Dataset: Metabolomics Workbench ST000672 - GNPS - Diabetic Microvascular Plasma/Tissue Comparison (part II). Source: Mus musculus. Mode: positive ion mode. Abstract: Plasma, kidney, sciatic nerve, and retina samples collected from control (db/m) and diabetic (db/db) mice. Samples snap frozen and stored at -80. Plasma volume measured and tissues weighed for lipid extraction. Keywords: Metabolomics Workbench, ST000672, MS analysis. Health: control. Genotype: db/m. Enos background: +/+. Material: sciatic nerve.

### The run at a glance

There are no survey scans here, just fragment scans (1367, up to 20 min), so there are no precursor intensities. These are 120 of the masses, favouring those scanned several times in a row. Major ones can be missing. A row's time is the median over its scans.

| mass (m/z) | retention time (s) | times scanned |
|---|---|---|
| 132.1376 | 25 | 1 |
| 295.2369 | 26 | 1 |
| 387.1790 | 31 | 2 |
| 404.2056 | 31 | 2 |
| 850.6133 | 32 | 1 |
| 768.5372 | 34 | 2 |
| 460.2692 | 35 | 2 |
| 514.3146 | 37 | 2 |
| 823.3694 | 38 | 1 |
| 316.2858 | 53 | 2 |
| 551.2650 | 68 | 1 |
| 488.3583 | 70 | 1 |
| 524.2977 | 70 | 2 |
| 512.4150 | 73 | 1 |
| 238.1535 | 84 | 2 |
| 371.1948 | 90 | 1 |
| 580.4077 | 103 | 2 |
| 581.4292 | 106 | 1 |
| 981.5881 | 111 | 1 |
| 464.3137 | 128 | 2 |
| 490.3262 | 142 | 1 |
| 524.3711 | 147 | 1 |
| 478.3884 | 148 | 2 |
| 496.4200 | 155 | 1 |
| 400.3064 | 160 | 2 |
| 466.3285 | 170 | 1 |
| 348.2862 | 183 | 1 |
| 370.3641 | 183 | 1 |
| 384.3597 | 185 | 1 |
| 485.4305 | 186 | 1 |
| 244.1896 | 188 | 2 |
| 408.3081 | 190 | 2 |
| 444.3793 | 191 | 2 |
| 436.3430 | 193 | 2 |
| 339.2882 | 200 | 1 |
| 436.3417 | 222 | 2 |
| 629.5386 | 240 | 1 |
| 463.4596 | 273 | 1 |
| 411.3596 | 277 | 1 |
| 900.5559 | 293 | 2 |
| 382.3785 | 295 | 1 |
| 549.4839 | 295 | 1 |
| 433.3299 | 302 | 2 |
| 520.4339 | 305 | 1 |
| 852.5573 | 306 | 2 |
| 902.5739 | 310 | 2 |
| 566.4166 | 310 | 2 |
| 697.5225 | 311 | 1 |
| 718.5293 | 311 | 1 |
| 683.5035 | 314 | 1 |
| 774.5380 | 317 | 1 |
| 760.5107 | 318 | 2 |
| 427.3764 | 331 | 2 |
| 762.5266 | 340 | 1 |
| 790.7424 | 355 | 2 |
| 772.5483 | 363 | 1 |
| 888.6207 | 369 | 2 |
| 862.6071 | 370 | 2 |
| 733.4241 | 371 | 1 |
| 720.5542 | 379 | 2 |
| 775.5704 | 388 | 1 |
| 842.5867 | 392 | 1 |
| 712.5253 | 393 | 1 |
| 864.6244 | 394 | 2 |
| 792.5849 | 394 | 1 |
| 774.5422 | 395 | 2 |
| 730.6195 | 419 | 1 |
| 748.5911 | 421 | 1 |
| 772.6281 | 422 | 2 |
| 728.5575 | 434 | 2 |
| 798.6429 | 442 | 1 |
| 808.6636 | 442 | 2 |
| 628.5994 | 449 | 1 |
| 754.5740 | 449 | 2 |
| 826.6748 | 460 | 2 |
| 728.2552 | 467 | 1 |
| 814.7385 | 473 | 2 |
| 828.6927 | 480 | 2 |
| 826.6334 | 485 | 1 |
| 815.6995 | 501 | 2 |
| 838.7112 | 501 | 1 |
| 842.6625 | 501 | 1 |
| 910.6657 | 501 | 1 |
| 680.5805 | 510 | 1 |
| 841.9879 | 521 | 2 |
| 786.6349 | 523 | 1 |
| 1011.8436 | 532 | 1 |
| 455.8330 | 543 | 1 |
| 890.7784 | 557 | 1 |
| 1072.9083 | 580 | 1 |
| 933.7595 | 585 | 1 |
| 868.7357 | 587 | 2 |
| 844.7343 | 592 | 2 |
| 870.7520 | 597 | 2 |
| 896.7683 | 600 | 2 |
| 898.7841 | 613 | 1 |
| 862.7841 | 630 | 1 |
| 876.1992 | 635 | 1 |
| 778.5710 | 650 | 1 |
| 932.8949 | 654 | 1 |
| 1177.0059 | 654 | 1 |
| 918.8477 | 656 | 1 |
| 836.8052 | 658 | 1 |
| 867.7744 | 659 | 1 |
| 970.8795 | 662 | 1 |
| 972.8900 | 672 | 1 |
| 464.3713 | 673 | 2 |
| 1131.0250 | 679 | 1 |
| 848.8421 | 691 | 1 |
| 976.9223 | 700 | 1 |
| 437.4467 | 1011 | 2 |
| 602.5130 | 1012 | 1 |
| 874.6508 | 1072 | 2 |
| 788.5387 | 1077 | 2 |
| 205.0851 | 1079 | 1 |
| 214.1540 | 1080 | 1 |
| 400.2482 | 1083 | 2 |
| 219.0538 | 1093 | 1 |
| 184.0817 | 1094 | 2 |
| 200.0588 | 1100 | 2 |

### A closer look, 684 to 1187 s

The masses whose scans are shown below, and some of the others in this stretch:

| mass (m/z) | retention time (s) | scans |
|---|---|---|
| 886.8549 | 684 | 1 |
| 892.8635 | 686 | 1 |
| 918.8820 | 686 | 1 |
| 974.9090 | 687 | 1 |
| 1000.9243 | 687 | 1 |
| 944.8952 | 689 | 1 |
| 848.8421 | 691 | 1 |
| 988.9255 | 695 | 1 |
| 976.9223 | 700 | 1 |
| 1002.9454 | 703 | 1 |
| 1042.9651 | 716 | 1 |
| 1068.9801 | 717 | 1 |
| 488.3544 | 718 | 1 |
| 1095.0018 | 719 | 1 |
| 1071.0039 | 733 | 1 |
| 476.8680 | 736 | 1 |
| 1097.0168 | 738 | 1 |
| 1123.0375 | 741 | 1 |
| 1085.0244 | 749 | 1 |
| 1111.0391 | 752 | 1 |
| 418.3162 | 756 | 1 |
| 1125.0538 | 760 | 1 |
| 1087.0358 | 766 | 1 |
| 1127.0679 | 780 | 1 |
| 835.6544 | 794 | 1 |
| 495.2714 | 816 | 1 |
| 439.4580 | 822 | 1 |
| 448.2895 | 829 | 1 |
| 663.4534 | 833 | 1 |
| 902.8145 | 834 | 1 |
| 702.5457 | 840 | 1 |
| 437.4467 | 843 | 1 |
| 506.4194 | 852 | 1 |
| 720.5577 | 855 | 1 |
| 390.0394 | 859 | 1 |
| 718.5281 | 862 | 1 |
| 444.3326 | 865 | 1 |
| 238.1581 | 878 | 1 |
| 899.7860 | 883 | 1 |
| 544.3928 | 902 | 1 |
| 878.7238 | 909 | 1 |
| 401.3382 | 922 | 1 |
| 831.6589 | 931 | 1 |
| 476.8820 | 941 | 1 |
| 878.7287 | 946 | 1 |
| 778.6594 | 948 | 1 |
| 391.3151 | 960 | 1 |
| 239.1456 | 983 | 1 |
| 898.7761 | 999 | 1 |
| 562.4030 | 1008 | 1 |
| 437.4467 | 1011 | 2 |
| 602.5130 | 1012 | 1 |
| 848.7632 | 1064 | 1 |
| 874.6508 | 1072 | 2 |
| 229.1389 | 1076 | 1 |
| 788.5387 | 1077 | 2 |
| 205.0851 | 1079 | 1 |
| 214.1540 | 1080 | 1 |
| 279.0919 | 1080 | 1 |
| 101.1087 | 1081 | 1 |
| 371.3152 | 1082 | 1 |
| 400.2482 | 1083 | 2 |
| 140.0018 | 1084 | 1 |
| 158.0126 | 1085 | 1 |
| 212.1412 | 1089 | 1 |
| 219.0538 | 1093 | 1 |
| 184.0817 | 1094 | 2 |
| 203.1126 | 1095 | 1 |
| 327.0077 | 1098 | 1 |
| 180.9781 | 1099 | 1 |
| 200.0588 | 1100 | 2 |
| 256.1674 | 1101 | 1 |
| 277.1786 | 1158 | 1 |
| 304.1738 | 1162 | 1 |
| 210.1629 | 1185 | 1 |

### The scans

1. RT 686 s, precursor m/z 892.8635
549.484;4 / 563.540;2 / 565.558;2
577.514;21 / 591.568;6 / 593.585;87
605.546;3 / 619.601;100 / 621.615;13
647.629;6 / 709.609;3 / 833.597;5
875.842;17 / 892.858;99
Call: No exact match. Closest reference: TG O-50:1 ([M+NH4]+ 836.8066), shifted by +56.0626 (+C4H8). 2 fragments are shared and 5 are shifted. Formula C57H110O5, [M+NH4]+. Suggests C4H8 more (longer chain). Treat the relationship as a lead only.

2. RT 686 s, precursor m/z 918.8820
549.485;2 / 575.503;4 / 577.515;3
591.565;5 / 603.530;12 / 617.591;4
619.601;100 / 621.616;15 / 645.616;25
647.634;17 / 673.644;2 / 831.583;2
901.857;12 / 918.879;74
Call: Mass differences fit NH3 to 901.857. Best ion formula, uncertain: C59H116NO5+.

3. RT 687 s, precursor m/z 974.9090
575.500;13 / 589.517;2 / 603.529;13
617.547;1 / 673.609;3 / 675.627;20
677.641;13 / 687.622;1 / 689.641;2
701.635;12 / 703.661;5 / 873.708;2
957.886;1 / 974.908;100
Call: The ion is C62H120NO6+.

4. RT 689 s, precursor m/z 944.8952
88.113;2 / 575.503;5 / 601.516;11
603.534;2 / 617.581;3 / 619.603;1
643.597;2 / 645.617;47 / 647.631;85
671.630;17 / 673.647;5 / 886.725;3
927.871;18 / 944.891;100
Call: Mass differences fit NH3 to 927.871. Formula: undetermined. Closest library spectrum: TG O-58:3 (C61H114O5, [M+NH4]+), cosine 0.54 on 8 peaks; too weak to name it. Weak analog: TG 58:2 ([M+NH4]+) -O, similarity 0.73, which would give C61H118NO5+.

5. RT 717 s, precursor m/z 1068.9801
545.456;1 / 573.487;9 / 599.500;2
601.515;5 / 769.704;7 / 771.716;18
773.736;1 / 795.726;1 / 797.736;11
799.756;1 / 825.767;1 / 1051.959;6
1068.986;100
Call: Likely formula C69H126O6 ([M+NH4]+, ion C69H130NO6+).

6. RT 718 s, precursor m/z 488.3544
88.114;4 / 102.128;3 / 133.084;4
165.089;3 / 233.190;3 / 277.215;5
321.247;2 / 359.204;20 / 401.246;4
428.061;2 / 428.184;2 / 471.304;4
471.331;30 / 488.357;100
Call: Mass differences fit NH3 to 471.331. Small ions: 102.128 C6H16N+. Candidate ion formulas, none certain: C30H50NO2S+ 0.08. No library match.

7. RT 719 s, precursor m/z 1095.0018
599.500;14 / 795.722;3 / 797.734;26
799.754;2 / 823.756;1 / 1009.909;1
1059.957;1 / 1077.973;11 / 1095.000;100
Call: Mass differences fit NH3 to 1077.973. Best ion formula, uncertain: C71H132NO6+.

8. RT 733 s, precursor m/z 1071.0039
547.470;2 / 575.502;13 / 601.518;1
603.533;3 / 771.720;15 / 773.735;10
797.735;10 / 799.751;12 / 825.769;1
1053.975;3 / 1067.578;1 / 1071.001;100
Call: Mass differences fit NH3 to 1053.975. Best ion formula, uncertain: C69H132NO6+.

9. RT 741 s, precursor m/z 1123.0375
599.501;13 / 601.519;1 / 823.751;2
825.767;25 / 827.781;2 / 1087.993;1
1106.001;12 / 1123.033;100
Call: Best ion formula, uncertain: C73H136NO6+.

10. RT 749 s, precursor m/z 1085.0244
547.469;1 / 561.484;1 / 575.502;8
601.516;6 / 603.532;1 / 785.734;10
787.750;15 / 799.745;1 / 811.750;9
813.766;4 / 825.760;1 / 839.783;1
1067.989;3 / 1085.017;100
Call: Best ion formula, uncertain: C70H134NO6+.

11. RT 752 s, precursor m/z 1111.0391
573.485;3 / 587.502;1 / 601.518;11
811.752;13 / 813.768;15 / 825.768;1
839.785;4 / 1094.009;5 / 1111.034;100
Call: Mass differences fit NH3 to 1094.009. Best ion formula, uncertain: C72H136NO6+.

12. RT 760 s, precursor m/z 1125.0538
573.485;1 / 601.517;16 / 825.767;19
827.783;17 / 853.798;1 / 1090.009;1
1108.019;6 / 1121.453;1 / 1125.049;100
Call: Best ion formula, uncertain: C73H138NO6+.

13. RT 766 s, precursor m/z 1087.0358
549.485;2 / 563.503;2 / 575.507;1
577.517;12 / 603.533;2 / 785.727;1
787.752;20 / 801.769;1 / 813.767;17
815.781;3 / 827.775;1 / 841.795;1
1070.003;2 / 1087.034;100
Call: Likely formula C70H132O6 ([M+NH4]+, ion C70H136NO6+).

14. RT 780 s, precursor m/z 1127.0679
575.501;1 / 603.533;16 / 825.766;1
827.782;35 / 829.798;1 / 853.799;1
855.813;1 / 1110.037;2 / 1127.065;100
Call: Best ion formula, uncertain: C73H140NO6+.

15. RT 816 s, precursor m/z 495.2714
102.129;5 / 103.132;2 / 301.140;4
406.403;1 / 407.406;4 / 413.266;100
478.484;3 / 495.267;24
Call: Candidate ion formulas, none certain: C23H44O9P+ 0.14. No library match.

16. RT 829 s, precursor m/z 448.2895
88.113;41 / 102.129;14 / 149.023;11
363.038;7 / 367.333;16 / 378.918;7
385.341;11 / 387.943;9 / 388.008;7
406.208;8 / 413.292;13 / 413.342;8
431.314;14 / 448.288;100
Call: Small ions: 102.129 C6H16N+, 88.113 C5H14N+. Formula: undetermined. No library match.

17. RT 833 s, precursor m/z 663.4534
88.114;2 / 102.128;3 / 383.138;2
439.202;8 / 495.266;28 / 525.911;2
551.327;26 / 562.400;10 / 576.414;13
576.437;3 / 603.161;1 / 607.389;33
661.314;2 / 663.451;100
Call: Mass differences fit C4H8 to 607.389. Likely Tris(2,4-di-tert-butylphenyl)phosphate, CC(C)(C)c1ccc(OP(=O)(Oc2ccc(C(C)(C)C)cc2C(C)(C)C)Oc2ccc(C(C)(C)C)cc2C(C)(C)C)c(C(C)(C)C)c1 or a close isomer (C42H63O4P, [M+H]+).
Structure candidates for C42H63O4P [M+H]+, most likely first:
  0.19 Tris(2,4-di-tert-butylphenyl)phosphate, CC(C)(C)c1ccc(OP(=O)(Oc2ccc(C(C)(C)C)cc2C(C)(C)C)Oc2ccc(C(C)(C)C)cc2C(C)(C)C)c(C(C)(C)C)c1
  0.08 tris(3,5-ditert-butylphenyl) phosphate, CC(C)(C)c1cc(OP(=O)(Oc2cc(C(C)(C)C)cc(C(C)(C)C)c2)Oc2cc(C(C)(C)C)cc(C(C)(C)C)c2)cc(C(C)(C)C)c1
  0.06 tris(2,5-ditert-butylphenyl) phosphate, CC(C)(C)c1ccc(C(C)(C)C)c(OP(=O)(Oc2cc(C(C)(C)C)ccc2C(C)(C)C)Oc2cc(C(C)(C)C)ccc2C(C)(C)C)c1
  0.05 tris(3,4-ditert-butylphenyl) phosphate, CC(C)(C)c1ccc(OP(=O)(Oc2ccc(C(C)(C)C)c(C(C)(C)C)c2)Oc2ccc(C(C)(C)C)c(C(C)(C)C)c2)cc1C(C)(C)C
  0.04 tris(2,3-ditert-butylphenyl) phosphate, CC(C)(C)c1cccc(OP(=O)(Oc2cccc(C(C)(C)C)c2C(C)(C)C)Oc2cccc(C(C)(C)C)c2C(C)(C)C)c1C(C)(C)C
  0.58 none of these

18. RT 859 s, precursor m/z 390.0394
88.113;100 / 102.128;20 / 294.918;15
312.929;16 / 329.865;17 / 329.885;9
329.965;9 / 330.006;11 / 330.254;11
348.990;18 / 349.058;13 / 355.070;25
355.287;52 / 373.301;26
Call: Reads as inorganic or metal-containing ion. A better scan would help confirm this.

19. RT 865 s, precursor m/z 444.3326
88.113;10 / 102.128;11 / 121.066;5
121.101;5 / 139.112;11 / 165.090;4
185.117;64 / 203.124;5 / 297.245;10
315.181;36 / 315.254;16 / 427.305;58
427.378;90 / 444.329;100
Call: Mass differences fit NH3 to 427.305. Small ions: 139.112 C9H15O+, 121.101 C9H13+, 121.066 C8H9O+, 102.128 C6H16N+. Formula: undetermined. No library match.

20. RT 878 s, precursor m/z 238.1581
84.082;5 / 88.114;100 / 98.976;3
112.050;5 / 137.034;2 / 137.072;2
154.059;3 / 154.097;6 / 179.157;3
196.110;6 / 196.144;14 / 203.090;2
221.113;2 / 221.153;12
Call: Formula: undetermined. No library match.

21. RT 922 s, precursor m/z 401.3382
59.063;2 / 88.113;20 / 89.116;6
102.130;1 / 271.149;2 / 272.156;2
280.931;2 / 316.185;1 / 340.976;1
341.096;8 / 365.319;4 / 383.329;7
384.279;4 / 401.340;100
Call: Mass differences fit H2O to 383.329. Small ions: 88.113 C5H14N+. Formula: undetermined. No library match.

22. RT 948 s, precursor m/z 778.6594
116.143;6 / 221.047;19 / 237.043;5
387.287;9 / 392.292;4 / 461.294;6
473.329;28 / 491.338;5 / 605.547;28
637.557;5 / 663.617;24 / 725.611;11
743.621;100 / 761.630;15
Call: Mass differences fit NH3 to 761.630, H2O + NH3 to 743.621. Small ions: 116.143 C7H18N+. Formula: undetermined. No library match.

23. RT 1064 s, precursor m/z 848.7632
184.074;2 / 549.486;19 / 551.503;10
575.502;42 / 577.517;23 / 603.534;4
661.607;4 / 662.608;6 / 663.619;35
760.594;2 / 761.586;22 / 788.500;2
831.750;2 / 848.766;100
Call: The ion is C53H102NO6+.

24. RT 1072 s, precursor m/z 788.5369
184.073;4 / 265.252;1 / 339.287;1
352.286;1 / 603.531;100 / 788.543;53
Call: The ion is C42H79NO10P+.

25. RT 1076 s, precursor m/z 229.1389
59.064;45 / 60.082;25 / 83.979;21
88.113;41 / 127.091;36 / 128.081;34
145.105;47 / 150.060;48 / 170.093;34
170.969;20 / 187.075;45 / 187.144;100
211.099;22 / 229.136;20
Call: Small ions: 128.081 C5H10N3O+, 60.082 C3H10N+. Formula: undetermined. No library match.

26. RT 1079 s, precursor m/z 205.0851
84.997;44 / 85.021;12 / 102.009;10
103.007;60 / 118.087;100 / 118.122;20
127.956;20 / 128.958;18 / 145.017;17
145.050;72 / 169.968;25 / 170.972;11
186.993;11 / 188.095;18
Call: Formula: undetermined. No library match.

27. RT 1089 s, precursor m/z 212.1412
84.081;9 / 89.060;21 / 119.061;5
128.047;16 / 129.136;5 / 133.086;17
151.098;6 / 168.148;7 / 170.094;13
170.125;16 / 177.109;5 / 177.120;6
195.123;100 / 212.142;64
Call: Mass differences fit C3H6 to 170.094. Small ions: 89.060 C4H9O2+, 84.081 C5H10N+. Possible markers: 89.060 (polyethylene glycol unit). Formula: undetermined. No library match.

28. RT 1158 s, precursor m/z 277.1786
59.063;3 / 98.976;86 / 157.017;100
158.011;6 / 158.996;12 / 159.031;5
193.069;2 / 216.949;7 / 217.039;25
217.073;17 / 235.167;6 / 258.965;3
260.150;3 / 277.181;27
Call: Probably not a sample metabolite as such: calcium adduct ion, CaC11H29N2O3+.

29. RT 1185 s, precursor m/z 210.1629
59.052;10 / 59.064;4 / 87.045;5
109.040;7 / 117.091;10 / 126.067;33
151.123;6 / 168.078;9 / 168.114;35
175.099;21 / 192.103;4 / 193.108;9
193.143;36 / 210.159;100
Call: Formula: undetermined. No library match.

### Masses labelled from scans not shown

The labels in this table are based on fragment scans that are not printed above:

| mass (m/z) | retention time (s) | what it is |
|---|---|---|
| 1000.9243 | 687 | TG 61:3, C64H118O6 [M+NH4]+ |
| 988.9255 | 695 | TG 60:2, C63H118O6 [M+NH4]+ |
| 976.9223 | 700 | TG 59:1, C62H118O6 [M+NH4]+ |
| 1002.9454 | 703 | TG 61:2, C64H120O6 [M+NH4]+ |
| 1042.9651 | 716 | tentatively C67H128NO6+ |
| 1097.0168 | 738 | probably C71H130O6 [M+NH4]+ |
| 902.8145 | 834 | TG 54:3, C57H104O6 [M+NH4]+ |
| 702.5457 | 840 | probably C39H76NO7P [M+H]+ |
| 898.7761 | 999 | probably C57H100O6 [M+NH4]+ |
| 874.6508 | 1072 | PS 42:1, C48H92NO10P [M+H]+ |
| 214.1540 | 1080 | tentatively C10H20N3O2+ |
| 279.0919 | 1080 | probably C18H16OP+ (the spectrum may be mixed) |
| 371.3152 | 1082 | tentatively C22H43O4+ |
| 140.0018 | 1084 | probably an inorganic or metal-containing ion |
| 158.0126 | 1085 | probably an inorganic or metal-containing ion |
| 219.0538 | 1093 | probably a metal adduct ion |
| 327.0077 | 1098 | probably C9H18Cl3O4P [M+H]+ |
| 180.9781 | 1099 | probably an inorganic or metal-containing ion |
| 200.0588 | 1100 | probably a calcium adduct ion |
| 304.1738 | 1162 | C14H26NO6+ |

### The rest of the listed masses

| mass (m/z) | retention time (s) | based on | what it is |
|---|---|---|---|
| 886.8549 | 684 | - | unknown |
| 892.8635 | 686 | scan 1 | probably C57H110O5 [M+NH4]+ |
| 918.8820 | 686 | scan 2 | tentatively C59H116NO5+ |
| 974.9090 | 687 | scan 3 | C62H120NO6+ |
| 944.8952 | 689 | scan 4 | unknown |
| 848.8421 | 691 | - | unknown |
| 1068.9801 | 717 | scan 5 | probably C69H126O6 [M+NH4]+ |
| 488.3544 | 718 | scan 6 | unknown |
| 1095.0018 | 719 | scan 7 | tentatively C71H132NO6+ |
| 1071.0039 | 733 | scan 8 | tentatively C69H132NO6+ |
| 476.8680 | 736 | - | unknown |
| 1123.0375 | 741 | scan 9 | tentatively C73H136NO6+ |
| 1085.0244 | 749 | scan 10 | tentatively C70H134NO6+ |
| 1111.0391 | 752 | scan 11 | tentatively C72H136NO6+ |
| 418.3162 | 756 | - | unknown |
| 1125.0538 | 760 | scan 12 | tentatively C73H138NO6+ |
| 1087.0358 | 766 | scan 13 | probably C70H132O6 [M+NH4]+ |
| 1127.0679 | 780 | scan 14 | tentatively C73H140NO6+ |
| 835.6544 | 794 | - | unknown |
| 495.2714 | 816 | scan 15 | unknown |
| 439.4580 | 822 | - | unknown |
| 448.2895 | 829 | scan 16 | unknown |
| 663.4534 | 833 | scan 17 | likely Tris(2,4-di-tert-butylphenyl)phosphate or an isomer, C42H63O4P [M+H]+, usually a lab contaminant |
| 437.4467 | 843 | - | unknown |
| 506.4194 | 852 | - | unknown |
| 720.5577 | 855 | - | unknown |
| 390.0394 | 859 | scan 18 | probably an inorganic or metal-containing ion |
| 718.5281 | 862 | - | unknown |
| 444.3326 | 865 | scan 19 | unknown |
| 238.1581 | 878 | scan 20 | unknown |
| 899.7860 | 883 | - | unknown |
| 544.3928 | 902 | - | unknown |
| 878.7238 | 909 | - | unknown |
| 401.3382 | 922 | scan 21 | unknown |
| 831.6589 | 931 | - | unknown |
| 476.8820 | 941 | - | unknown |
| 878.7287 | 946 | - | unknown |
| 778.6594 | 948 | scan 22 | unknown |
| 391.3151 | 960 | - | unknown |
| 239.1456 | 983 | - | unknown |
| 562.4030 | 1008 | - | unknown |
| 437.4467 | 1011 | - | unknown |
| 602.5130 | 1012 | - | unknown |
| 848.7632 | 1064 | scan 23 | C53H102NO6+ |
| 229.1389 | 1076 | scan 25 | unknown |
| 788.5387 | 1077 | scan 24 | C42H79NO10P+ |
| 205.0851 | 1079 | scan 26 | unknown |
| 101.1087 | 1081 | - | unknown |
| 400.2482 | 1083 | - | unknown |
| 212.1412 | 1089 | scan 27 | unknown |
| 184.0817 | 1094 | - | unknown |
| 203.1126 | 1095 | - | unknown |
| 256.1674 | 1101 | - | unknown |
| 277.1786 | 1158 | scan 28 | probably a calcium adduct ion |
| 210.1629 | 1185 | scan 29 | unknown |